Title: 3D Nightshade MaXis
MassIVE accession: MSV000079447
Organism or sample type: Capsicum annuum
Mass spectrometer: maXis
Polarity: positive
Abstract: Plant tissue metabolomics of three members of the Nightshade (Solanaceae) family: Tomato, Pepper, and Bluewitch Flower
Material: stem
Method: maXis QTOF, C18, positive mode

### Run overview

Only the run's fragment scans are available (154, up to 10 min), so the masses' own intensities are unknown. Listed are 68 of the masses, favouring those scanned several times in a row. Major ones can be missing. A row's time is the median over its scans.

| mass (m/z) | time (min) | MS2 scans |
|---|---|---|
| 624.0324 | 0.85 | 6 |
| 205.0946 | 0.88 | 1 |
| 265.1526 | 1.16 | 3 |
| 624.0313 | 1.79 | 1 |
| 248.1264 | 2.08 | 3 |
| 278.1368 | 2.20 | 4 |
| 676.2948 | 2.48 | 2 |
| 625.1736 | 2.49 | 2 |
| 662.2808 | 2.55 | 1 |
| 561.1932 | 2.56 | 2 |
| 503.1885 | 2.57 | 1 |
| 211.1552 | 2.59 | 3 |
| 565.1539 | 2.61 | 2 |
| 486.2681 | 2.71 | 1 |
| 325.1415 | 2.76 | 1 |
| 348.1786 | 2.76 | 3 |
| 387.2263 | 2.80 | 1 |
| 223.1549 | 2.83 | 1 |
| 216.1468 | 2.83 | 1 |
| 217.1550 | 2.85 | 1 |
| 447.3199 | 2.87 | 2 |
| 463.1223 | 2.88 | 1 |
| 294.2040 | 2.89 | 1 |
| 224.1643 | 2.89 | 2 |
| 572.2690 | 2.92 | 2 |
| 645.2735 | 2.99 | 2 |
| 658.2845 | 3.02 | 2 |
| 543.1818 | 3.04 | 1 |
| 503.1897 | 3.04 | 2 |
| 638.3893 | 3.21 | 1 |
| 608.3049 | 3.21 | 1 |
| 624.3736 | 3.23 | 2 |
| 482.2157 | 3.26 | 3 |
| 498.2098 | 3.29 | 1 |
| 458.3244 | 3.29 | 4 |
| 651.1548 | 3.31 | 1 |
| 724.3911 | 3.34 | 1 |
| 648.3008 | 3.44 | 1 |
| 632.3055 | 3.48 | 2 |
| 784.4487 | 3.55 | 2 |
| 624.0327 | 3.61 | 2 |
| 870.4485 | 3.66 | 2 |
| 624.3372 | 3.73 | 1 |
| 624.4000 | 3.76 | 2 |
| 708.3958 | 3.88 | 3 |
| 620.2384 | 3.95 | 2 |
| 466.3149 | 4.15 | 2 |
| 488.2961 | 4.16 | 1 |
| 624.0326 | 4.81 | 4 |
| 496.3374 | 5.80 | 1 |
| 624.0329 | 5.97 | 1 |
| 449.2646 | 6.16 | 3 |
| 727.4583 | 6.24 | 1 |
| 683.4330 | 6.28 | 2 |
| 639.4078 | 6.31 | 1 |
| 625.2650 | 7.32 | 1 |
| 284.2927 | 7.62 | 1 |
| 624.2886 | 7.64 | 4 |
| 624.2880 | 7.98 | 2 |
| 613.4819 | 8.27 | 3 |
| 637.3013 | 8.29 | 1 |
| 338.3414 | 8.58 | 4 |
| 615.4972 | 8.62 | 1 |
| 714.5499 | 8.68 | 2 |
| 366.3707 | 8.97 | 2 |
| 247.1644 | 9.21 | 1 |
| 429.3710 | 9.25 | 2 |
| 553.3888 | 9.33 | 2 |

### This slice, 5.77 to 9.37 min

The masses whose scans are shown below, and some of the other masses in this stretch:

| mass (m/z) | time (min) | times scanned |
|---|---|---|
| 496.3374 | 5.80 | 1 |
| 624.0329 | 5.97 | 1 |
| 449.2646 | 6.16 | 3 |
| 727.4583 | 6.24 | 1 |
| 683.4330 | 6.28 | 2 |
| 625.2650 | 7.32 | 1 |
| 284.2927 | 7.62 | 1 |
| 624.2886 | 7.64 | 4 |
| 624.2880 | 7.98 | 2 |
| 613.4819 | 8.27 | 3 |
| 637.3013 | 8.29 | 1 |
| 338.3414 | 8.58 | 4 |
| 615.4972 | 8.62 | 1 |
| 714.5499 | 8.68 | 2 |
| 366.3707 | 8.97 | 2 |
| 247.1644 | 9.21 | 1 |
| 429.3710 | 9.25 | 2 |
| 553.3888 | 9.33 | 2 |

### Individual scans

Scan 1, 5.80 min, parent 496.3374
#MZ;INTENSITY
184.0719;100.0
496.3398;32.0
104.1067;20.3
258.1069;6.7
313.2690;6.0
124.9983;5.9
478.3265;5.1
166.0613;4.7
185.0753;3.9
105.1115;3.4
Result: Level 3: LPC 16:0 | C24H50NO7P | [M+H]+.
Peaks: 104.1067 = C5H14NO+; 166.0613 = C5H13NO3P+; 184.0719 = C5H15NO4P+; 478.3265 = C24H49NO6P+ loss of H2O; 496.3398 = precursor

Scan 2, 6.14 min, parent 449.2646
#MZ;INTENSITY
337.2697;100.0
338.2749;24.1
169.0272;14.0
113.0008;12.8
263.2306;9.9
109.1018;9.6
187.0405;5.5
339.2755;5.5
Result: Ion formula C22H42O7P+; adduct and structure open. A better scan would help confirm this. Some main peaks are unassigned, so the spectrum may be mixed.

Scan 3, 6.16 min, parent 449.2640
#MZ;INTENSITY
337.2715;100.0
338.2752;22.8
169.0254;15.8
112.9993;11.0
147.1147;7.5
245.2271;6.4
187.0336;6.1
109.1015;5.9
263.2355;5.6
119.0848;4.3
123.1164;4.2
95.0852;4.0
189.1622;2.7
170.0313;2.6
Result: Tentatively CCCCCC=CCC=CCCCCCCCC(=O)OCC(O)COP(=O)(O)OC or a related isomer (C22H41O7P, [M+H]+). Confidence 0.60. Class: Glycerophospholipids.
Peaks: 95.0852 = C7H11+; 109.1015 = C8H13+; 112.9993 = CH6O4P+; 119.0848 = C9H11+; 123.1164 = C9H15+; 169.0254 = C4H10O5P+; 245.2271 = C18H29+; 263.2355 = C18H31O+; 337.2715 = C21H37O3+

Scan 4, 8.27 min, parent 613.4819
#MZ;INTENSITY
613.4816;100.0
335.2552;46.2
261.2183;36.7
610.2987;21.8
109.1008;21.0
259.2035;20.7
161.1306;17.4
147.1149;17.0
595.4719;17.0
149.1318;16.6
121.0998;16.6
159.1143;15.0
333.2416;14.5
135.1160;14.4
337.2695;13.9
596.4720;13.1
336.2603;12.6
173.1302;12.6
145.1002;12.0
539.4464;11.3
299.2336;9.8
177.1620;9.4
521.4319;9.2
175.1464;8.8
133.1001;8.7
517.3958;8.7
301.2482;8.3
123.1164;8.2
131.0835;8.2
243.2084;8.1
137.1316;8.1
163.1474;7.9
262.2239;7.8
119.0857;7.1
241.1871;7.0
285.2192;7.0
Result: Ion C39H65O5+, likely [M+H]+ of C39H64O5; structure open. Confidence 0.91. Class: Glycerolipids.
Peaks: 109.1008 = C8H13+; 119.0857 = C9H11+; 121.0998 = C9H13+; 123.1164 = C9H15+; 133.1001 = C10H13+; 135.1160 = C10H15+; 137.1316 = C10H17+; 145.1002 = C11H13+; 149.1318 = C11H17+; 163.1474 = C12H19+; 259.2035 = C18H27O+; 285.2192 = C20H29O+; 333.2416 = C21H33O3+; 335.2552 = C21H35O3+; 521.4319 = C36H57O2+ loss of C3H8O3; 539.4464 = C36H59O3+ loss of C3H6O2; 595.4719 = C39H63O4+ loss of H2O; 613.4816 = precursor

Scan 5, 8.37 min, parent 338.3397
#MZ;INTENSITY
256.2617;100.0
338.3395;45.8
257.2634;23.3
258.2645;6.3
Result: Ion formula probably C22H44NO+. Confidence 0.55.
Peaks: 256.2617 = C16H34NO+ loss of C6H10; 338.3395 = precursor
Ranked candidates for C22H43NO [M+H]+: N-cyclohexylhexadecanamide, CCCCCCCCCCCCCCCC(=O)NC1CCCCC1 (12%); not listed (88%)

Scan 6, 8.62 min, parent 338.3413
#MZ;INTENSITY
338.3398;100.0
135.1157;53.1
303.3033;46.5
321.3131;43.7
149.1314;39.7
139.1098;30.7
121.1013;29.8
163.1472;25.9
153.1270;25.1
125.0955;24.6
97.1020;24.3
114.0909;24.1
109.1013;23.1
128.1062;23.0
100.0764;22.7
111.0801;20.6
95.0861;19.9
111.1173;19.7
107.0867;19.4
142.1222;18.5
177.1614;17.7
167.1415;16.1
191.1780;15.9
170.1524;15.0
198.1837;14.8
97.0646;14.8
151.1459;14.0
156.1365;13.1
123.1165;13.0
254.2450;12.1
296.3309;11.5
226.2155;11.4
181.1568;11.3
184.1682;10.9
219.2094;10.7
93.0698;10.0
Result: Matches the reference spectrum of FA 22:1 amide: C22H43NO, ion [M+H]+. Double-bond position and branching are not determined.
Peaks: 95.0861 = C7H11+; 97.1020 = C7H13+; 100.0764 = C5H10NO+; 107.0867 = C8H11+; 109.1013 = C8H13+; 111.1173 = C8H15+; 114.0909 = C6H12NO+; 121.1013 = C9H13+; 123.1165 = C9H15+; 125.0955 = C8H13O+; 128.1062 = C7H14NO+; 135.1157 = C10H15+; 142.1222 = C8H16NO+; 149.1314 = C11H17+; 153.1270 = C10H17O+; 163.1472 = C12H19+; 184.1682 = C11H22NO+; 198.1837 = C12H24NO+; 296.3309 = C20H42N+ loss of C2H2O; 303.3033 = C22H39+ loss of H2O + NH3; 321.3131 = C22H41O+ loss of NH3; 338.3398 = precursor

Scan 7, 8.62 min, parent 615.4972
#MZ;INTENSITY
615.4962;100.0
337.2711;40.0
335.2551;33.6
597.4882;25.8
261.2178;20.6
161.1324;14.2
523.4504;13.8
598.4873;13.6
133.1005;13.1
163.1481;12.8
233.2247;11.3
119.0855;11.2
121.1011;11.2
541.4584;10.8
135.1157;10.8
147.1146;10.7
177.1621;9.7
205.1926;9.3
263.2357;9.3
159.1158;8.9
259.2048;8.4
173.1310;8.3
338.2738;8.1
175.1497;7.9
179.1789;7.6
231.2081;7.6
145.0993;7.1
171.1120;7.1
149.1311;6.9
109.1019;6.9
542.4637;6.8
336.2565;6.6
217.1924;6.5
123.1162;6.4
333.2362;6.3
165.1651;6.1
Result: Ion formula probably C39H67O5+.
Peaks: 109.1019 = C8H13+; 119.0855 = C9H11+; 121.1011 = C9H13+; 123.1162 = C9H15+; 133.1005 = C10H13+; 135.1157 = C10H15+; 149.1311 = C11H17+; 159.1158 = C12H15+; 161.1324 = C12H17+; 163.1481 = C12H19+; 173.1310 = C13H17+; 179.1789 = C13H23+; 233.2247 = C17H29+; 259.2048 = C18H27O+; 263.2357 = C18H31O+; 335.2551 = C21H35O3+; 337.2711 = C21H37O3+; 523.4504 = C36H59O2+ loss of C3H8O3; 541.4584 = C36H61O3+ loss of C3H6O2; 597.4882 = C39H65O4+ loss of H2O; 615.4962 = precursor

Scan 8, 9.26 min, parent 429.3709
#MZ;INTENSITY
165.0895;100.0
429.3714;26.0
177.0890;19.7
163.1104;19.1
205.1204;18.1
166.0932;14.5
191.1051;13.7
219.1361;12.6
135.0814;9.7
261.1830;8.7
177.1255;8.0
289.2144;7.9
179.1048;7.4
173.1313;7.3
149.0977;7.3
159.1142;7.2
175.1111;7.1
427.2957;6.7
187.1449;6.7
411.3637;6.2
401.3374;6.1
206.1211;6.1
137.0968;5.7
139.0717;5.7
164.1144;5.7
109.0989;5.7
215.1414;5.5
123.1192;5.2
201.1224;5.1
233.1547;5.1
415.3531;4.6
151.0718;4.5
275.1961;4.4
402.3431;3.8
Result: Ion formula C29H49O2+; adduct and structure open. A better scan would help confirm this.

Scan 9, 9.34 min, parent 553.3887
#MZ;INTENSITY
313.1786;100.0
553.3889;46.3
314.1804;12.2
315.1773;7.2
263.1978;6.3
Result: Ion C30H58NaO5S+, likely [M+Na]+ of C30H58O5S; structure open. Confidence 0.71.
Peaks: 263.1978 = C15H28NaO2+; 313.1786 = C15H30NaO3S+; 553.3889 = precursor
Ranked candidates for C30H58O5S [M+Na]+: Didodecyl 3,3'-sulphinylbispropionate, CCCCCCCCCCCCOC(=O)CC[S+]([O-])CCC(=O)OCCCCCCCCCCCC (37%); not listed (63%)

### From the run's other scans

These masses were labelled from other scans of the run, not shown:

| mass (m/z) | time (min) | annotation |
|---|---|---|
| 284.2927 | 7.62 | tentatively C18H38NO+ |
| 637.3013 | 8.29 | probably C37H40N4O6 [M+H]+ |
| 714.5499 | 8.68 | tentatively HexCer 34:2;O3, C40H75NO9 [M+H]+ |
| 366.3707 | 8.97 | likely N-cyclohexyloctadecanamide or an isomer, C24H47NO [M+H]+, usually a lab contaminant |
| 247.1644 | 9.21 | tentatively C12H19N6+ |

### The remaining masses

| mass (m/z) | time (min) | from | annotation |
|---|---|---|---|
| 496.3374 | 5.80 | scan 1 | LPC 16:0, C24H50NO7P [M+H]+ |
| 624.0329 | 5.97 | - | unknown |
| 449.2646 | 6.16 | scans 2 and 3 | tentatively CCCCCC=CCC=CCCCCCCCC(=O)OCC(O)COP(=O)(O)OC or an isomer, C22H41O7P [M+H]+ |
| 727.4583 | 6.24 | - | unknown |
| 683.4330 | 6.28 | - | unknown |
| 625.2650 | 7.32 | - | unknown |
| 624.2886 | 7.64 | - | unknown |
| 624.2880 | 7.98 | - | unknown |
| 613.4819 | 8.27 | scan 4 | probably C39H64O5 [M+H]+ |
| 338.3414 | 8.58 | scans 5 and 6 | putatively FA 22:1 amide, C22H43NO [M+H]+, usually a lab contaminant |
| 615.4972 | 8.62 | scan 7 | tentatively C39H67O5+ |
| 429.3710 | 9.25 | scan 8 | probably C29H49O2+ |
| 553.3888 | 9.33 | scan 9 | probably C30H58O5S [M+Na]+ |